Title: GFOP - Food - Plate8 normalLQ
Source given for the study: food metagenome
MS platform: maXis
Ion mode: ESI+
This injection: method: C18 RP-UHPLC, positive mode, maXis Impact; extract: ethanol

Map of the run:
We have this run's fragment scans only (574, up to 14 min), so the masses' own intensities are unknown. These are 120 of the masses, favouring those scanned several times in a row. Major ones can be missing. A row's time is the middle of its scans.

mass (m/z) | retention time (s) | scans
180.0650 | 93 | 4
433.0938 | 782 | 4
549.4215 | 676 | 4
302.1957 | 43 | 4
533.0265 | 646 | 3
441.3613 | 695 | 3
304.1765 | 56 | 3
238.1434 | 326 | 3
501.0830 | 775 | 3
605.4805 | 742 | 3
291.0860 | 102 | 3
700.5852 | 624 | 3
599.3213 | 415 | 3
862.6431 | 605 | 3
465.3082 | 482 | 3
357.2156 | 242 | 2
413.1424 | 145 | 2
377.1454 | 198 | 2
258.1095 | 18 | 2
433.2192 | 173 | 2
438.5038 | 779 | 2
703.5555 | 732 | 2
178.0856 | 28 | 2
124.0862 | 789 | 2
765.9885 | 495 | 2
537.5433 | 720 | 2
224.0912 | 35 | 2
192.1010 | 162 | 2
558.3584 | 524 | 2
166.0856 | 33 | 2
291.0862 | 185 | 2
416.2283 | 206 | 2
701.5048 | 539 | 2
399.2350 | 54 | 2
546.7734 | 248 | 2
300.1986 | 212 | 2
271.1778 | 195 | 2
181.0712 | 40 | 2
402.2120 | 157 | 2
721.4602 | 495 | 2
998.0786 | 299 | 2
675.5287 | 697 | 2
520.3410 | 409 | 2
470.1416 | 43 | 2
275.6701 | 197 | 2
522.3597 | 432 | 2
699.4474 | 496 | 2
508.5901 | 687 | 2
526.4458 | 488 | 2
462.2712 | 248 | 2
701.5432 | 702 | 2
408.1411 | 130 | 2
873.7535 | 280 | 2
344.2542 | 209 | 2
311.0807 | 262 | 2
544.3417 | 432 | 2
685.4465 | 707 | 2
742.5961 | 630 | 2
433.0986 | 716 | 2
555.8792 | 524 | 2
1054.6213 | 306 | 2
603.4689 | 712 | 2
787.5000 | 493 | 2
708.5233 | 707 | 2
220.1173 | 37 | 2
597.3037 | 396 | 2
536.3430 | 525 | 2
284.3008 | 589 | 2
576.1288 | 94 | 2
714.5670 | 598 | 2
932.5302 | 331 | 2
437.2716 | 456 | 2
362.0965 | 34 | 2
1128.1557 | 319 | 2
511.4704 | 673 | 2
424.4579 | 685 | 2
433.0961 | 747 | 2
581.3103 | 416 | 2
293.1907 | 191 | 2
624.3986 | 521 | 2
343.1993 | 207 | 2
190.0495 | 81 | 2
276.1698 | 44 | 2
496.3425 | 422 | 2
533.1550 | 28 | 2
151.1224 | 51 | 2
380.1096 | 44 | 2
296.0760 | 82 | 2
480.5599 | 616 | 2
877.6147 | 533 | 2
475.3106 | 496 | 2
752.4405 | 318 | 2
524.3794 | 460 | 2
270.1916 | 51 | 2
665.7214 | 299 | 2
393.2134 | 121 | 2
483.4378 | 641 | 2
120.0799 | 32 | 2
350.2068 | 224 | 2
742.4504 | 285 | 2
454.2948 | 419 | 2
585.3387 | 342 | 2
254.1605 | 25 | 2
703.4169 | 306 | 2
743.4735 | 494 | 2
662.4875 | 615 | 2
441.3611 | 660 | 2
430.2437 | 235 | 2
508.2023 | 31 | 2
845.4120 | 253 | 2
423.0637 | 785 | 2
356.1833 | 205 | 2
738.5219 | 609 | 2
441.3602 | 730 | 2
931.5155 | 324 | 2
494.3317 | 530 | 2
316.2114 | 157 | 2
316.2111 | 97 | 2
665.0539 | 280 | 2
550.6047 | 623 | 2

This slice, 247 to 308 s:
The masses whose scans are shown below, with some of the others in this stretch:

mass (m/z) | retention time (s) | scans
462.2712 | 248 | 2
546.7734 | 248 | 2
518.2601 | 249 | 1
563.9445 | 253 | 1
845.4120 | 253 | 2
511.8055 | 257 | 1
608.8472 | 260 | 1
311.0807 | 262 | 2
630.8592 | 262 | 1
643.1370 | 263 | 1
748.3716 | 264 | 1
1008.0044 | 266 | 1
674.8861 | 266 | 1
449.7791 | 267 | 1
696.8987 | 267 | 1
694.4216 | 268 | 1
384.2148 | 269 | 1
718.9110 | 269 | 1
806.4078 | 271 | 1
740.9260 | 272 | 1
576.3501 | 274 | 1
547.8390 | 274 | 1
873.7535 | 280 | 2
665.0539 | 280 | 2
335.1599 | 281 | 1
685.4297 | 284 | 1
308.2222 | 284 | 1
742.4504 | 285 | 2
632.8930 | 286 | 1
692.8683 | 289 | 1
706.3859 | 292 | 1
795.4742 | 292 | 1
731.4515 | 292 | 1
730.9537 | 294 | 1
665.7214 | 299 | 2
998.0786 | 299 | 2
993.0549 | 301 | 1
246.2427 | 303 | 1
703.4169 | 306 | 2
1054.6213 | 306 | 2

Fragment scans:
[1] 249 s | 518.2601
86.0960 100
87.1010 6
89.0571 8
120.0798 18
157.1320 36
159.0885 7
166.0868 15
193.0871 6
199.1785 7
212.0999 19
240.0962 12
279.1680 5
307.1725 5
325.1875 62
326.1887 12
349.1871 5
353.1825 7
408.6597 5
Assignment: Ion C25H36N5O7+, likely [M+H]+ of C25H35N5O7; structure open. Confidence 0.87.
Fragment ions:
  86.0960 = C5H12N+
  120.0798 = C8H10N+
  157.1320 = C8H17N2O+
  166.0868 = C9H12NO2+
  240.0962 = C10H14N3O4+
  279.1680 = C15H23N2O3+

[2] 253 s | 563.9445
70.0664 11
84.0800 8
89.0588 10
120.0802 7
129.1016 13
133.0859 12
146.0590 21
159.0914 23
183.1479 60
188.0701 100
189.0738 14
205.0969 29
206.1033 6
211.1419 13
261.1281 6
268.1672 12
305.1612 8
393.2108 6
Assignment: Fragments with one fitting formula: 120.0802 C8H10N+, 89.0588 C4H9O2+, 84.0800 C5H10N+. No formula scored well. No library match.

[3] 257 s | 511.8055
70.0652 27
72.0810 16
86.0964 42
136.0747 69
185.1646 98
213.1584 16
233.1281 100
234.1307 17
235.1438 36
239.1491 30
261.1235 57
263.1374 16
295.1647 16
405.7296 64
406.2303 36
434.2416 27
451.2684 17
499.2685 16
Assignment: Fragments with one fitting formula: 86.0964 C5H12N+, 72.0810 C4H10N+, 70.0652 C4H8N+. Commonly read as 86.0964 (leucine or isoleucine immonium), 70.0652 (proline immonium), though other structures fit. No formula scored well. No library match.

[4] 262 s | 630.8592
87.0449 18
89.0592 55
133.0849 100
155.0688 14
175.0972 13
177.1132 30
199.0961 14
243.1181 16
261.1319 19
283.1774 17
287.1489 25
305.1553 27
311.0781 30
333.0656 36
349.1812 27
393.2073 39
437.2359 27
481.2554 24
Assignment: Fragments with one fitting formula: 89.0592 C4H9O2+, 87.0449 C4H7O2+. Commonly read as 89.0592 (polyethylene glycol unit), though other structures fit. No formula scored well. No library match.

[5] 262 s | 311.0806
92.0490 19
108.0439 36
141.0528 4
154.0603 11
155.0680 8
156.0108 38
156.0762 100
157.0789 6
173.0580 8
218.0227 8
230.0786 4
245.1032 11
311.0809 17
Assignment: The ion is C12H15N4O4S+. Confidence 1.00.
Fragment ions:
  92.0490 = C6H6N+
  108.0439 = C6H6NO+
  154.0603 = C6H8N3O2+
  156.0108 = C6H6NO2S+
  156.0762 = C6H10N3O2+
  218.0227 = C6H8N3O4S+
  245.1032 = C12H13N4O2+
  311.0809 = C12H15N4O4S+ (precursor)

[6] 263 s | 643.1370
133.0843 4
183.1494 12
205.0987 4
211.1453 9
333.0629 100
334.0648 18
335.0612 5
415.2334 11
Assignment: Ion formula probably C24H28N8NaO8S2+. A better scan would help confirm this. Confidence 0.78.
Fragment ions:
  183.1494 = C10H19N2O+

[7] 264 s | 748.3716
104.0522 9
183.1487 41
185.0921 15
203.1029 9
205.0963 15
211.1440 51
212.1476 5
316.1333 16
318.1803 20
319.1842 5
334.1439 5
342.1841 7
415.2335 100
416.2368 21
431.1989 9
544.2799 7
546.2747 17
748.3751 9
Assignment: [M+H]+ of C35H53N7O9S; a weak lead is CSCCC(NC(=O)C(NC(=O)C(N)C(C)O)C(C)O)C(=O)N1CCCC1C(=O)NC(CC(C)C)C(=O)NC(Cc1c[nH]c2ccccc12)C(=O)O or something close to it. Confidence 0.56.
Fragment ions:
  104.0522 = C4H10NS+
  183.1487 = C10H19N2O+
  185.0921 = C8H13N2O3+
  205.0963 = C11H13N2O2+
  211.1440 = C11H19N2O2+
  318.1803 = C17H24N3O3+
  748.3751 = C35H54N7O9S+ (precursor)

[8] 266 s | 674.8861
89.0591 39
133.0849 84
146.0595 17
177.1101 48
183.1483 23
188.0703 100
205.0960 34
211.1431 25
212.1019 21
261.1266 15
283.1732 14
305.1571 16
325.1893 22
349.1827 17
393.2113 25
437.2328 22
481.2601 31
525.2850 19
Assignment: Fragments with one fitting formula: 89.0591 C4H9O2+. Commonly read as 89.0591 (polyethylene glycol unit), though other structures fit. No formula scored well. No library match.

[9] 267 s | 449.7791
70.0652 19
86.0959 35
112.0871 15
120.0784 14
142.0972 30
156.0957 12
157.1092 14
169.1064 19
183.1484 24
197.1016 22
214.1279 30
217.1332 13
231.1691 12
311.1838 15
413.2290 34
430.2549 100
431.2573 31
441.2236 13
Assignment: Fragments with one fitting formula: 86.0959 C5H12N+, 70.0652 C4H8N+. Commonly read as 86.0959 (leucine or isoleucine immonium), 70.0652 (proline immonium), though other structures fit. No formula scored well. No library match.

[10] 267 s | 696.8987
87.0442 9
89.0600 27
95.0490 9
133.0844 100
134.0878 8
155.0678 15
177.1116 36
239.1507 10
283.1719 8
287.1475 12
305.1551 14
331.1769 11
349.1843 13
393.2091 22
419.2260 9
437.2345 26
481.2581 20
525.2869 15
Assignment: Fragments with one fitting formula: 89.0600 C4H9O2+, 87.0442 C4H7O2+. Commonly read as 89.0600 (polyethylene glycol unit), though other structures fit. No formula scored well. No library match.

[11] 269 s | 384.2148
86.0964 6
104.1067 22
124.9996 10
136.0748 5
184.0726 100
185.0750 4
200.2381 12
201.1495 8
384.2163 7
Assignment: A weak lead: LPC 8:0, C16H34NO7P, [M+H]+. Confidence 0.60.
Fragment ions:
  86.0964 = C5H12N+
  104.1067 = C5H14NO+
  124.9996 = C2H6O4P+
  136.0748 = C8H10NO+
  184.0726 = C5H15NO4P+
  384.2163 = C16H35NO7P+ (precursor)

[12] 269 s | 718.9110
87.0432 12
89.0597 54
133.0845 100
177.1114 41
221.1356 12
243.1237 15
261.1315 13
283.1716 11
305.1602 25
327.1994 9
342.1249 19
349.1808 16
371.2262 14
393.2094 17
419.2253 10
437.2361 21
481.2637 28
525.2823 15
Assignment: Fragments with one fitting formula: 89.0597 C4H9O2+, 87.0432 C4H7O2+. Commonly read as 89.0597 (polyethylene glycol unit), though other structures fit. No formula scored well. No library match.

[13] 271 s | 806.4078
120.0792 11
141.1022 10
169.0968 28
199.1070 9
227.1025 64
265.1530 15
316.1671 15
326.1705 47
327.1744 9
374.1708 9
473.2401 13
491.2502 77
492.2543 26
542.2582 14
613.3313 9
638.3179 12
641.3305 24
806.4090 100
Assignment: [M+H]+ of C41H55N7O10; probably CC(N)C(=O)N1CCCC1C(=O)NC(Cc1ccccc1)C(=O)N1CCCC1C(=O)NC(CCC(=O)O)C(=O)NC(C(=O)NC(Cc1ccccc1)C(=O)O)C(C)C or a near isomer. Confidence 0.74.
Fragment ions:
  120.0792 = C8H10N+
  141.1022 = C7H13N2O+
  169.0968 = C8H13N2O2+
  199.1070 = C9H15N2O3+
  265.1530 = C14H21N2O3+
  316.1671 = C22H22NO+
  806.4090 = C41H56N7O10+ (precursor)

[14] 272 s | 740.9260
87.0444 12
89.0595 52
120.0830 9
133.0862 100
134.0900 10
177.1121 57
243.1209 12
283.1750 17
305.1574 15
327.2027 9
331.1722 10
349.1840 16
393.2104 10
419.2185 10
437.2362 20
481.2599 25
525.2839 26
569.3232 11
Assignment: Fragments with one fitting formula: 133.0862 C6H13O3+, 89.0595 C4H9O2+, 87.0444 C4H7O2+. Commonly read as 133.0862 (polyethylene glycol unit), 89.0595 (polyethylene glycol unit), though other structures fit. No formula scored well. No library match.

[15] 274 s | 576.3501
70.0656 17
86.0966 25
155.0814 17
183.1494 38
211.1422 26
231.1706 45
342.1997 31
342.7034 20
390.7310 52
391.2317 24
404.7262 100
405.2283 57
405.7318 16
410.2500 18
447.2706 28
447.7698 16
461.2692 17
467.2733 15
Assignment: Fragments with one fitting formula: 86.0966 C5H12N+, 70.0656 C4H8N+. Commonly read as 86.0966 (leucine or isoleucine immonium), 70.0656 (proline immonium), though other structures fit. No formula scored well. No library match.

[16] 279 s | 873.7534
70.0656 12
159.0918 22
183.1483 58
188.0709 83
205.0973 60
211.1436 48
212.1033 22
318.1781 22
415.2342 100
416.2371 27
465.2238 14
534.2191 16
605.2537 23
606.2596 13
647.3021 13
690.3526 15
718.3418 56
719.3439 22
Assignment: Fragments with one fitting formula: 70.0656 C4H8N+. No formula scored well. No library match.

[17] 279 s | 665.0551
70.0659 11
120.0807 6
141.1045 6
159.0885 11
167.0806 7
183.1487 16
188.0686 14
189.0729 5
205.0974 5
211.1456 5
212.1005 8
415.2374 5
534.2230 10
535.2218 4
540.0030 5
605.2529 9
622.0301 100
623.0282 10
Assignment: Fragments with one fitting formula: 120.0807 C8H10N+, 70.0659 C4H8N+. No formula scored well. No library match.

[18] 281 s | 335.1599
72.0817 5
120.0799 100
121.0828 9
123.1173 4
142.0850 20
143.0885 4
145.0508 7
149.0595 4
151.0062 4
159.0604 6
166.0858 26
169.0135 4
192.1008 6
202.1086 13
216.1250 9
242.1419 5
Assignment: Ion C17H23N2O5+, likely [M+H]+ of C17H22N2O5; structure open. Confidence 0.96. Likely class: Carboxylic acids and derivatives.
Candidates for C17H22N2O5 [M+H]+, with the chance of each:
  20% CC(=O)C(=O)NC(C(=O)NC(Cc1ccccc1)C(=O)O)C(C)C (in silico)
  80% none of these
Fragment ions:
  72.0817 = C4H10N+
  120.0799 = C8H10N+
  123.1173 = C9H15+
  142.0850 = C7H12NO2+
  149.0595 = C9H9O2+
  166.0858 = C9H12NO2+
  169.0135 = C7H5O5+
  192.1008 = C11H14NO2+
  202.1086 = C12H14N2O+•

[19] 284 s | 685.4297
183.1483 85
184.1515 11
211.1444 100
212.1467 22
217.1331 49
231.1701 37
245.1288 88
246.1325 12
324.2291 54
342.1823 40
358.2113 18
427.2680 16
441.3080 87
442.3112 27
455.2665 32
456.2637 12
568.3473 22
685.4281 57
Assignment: [M+H]+ of C36H56N6O7; a weak lead is CCC(C)C(NC(=O)C(NC(=O)C1CCCN1C(=O)C(Cc1ccccc1)NC(=O)C1CCCN1)C(C)CC)C(=O)NC(C(=O)O)C(C)C or something close to it. Confidence 0.52.
Candidates for C36H56N6O7 [M+H]+, with the chance of each:
  16% CCC(C)C(NC(=O)C(NC(=O)C1CCCN1C(=O)C(Cc1ccccc1)NC(=O)C1CCCN1)C(C)CC)C(=O)NC(C(=O)O)C(C)C
  84% none of these
Fragment ions:
  183.1483 = C10H19N2O+
  211.1444 = C11H19N2O2+
  217.1331 = C13H17N2O+
  231.1701 = C11H23N2O3+
  245.1288 = C14H17N2O2+
  358.2113 = C20H28N3O3+
  455.2665 = C25H35N4O4+
  456.2637 = C20H36N6O6+•
  568.3473 = C31H46N5O5+
  685.4281 = C36H57N6O7+ (precursor)

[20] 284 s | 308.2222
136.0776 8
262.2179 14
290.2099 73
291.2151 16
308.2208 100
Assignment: Ion C18H30NO3+, likely [M+H]+ of C18H29NO3; structure open. A better scan would help confirm this. Confidence 0.91.
Candidates for C18H29NO3 [M+H]+, with the chance of each:
  6% CCCCCc1nc(CCCCCCCC(=O)O)ccc1O (in silico)
  4% 1-hydroxy-12-(5-hydroxy-6-methylpyridin-2-yl)dodecan-6-one, Cc1nc(CCCCCCC(=O)CCCCCO)ccc1O
  90% none of these
Fragment ions:
  290.2099 = C18H28NO2+
  308.2208 = C18H30NO3+ (precursor)

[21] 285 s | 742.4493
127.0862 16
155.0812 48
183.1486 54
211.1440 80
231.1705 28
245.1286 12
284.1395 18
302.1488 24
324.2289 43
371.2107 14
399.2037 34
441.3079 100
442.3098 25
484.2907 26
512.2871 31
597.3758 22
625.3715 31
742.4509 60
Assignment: [M+H]+ of C38H59N7O8; a weak lead is CCC(C)C(NC(=O)C(NC(=O)C1CCCN1C(=O)C(Cc1ccccc1)NC(=O)C1CCCN1C(=O)CN)C(C)CC)C(=O)NC(C(=O)O)C(C)C or something close to it. Confidence 0.52. Likely class: Polypeptides.
Candidates for C38H59N7O8 [M+H]+, with the chance of each:
  42% CCC(C)C(NC(=O)C(NC(=O)C1CCCN1C(=O)C(Cc1ccccc1)NC(=O)C1CCCN1C(=O)CN)C(C)CC)C(=O)NC(C(=O)O)C(C)C
  12% CCC(C)C(NC(=O)C1CCCN1C(=O)C(Cc1ccccc1)NC(=O)C1CCCN1C(=O)CN)C(=O)NC(CC(C)C)C(=O)NC(C(=O)O)C(C)C
  46% none of these
Fragment ions:
  127.0862 = C6H11N2O+
  155.0812 = C7H11N2O2+
  183.1486 = C10H19N2O+
  211.1440 = C11H19N2O2+
  231.1705 = C11H23N2O3+
  245.1286 = C14H17N2O2+
  302.1488 = C16H20N3O3+
  512.2871 = C27H38N5O5+
  742.4509 = C38H60N7O8+ (precursor)

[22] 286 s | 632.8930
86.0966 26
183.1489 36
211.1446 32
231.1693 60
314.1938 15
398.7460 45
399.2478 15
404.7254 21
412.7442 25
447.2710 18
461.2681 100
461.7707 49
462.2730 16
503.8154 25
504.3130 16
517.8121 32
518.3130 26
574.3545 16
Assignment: Fragments with one fitting formula: 86.0966 C5H12N+. Commonly read as 86.0966 (leucine or isoleucine immonium), though other structures fit. No formula scored well. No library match.

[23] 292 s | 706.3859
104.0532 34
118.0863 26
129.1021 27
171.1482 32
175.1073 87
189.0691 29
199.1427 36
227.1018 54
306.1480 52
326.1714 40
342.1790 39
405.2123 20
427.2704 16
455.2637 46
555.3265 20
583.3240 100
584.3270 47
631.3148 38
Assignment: Fragments with one fitting formula: 118.0863 C5H12NO2+. No formula scored well. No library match.

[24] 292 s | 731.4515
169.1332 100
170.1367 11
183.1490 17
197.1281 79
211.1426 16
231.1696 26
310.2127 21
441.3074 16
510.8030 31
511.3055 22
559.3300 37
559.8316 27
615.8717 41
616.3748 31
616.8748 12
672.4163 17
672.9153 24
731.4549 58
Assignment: No formula scored well. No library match.

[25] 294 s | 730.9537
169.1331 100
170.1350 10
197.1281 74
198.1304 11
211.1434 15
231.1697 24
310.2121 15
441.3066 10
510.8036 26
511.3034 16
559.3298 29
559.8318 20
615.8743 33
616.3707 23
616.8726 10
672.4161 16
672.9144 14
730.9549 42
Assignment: No formula scored well. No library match.

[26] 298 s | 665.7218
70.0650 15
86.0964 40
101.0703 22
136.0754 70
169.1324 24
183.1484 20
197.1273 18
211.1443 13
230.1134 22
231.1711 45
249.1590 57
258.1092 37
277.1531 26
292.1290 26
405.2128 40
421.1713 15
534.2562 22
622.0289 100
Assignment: Fragments with one fitting formula: 101.0703 C4H9N2O+, 86.0964 C5H12N+, 70.0650 C4H8N+. Commonly read as 86.0964 (leucine or isoleucine immonium), though other structures fit. No formula scored well. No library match.

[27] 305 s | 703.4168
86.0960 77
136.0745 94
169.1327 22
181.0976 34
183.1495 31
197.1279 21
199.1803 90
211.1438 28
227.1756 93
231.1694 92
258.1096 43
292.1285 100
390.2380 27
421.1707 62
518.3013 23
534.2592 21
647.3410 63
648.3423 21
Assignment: Fragments with one fitting formula: 86.0960 C5H12N+. Commonly read as 86.0960 (leucine or isoleucine immonium), though other structures fit. No formula scored well. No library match.

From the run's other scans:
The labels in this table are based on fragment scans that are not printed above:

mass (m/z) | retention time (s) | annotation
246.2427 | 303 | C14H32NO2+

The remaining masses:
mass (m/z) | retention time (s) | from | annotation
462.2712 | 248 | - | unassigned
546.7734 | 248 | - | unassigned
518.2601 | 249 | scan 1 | probably C25H35N5O7 [M+H]+
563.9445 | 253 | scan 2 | unassigned
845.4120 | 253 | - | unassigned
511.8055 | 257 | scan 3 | unassigned
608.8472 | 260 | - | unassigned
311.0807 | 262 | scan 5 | C12H15N4O4S+
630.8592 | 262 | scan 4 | unassigned
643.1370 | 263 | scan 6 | tentatively C24H28N8NaO8S2+
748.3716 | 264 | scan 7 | tentatively CSCCC(NC(=O)C(NC(=O)C(N)C(C)O)C(C)O)C(=O)N1CCCC1C(=O)NC(CC(C)C)C(=O)NC(Cc1c[nH]c2ccccc12)C(=O)O or an isomer, C35H53N7O9S [M+H]+
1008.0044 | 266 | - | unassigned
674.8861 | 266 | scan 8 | unassigned
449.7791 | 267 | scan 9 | unassigned
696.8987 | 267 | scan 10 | unassigned
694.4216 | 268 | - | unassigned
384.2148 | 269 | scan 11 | tentatively LPC 8:0, C16H34NO7P [M+H]+
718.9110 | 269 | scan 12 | unassigned
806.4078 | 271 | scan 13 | likely CC(N)C(=O)N1CCCC1C(=O)NC(Cc1ccccc1)C(=O)N1CCCC1C(=O)NC(CCC(=O)O)C(=O)NC(C(=O)NC(Cc1ccccc1)C(=O)O)C(C)C or an isomer, C41H55N7O10 [M+H]+
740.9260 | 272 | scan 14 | unassigned
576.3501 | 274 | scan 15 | unassigned
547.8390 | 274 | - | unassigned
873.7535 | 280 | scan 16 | unassigned
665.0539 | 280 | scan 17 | unassigned
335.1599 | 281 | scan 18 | probably C17H22N2O5 [M+H]+
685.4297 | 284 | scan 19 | tentatively CCC(C)C(NC(=O)C(NC(=O)C1CCCN1C(=O)C(Cc1ccccc1)NC(=O)C1CCCN1)C(C)CC)C(=O)NC(C(=O)O)C(C)C or an isomer, C36H56N6O7 [M+H]+
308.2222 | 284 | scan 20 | probably C18H29NO3 [M+H]+
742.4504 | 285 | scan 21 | tentatively CCC(C)C(NC(=O)C(NC(=O)C1CCCN1C(=O)C(Cc1ccccc1)NC(=O)C1CCCN1C(=O)CN)C(C)CC)C(=O)NC(C(=O)O)C(C)C or an isomer, C38H59N7O8 [M+H]+
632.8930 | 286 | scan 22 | unassigned
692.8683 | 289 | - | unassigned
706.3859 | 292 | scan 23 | unassigned
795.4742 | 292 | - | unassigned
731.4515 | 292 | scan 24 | unassigned
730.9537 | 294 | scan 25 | unassigned
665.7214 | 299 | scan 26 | unassigned
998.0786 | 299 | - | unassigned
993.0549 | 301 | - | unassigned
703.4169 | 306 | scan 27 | unassigned
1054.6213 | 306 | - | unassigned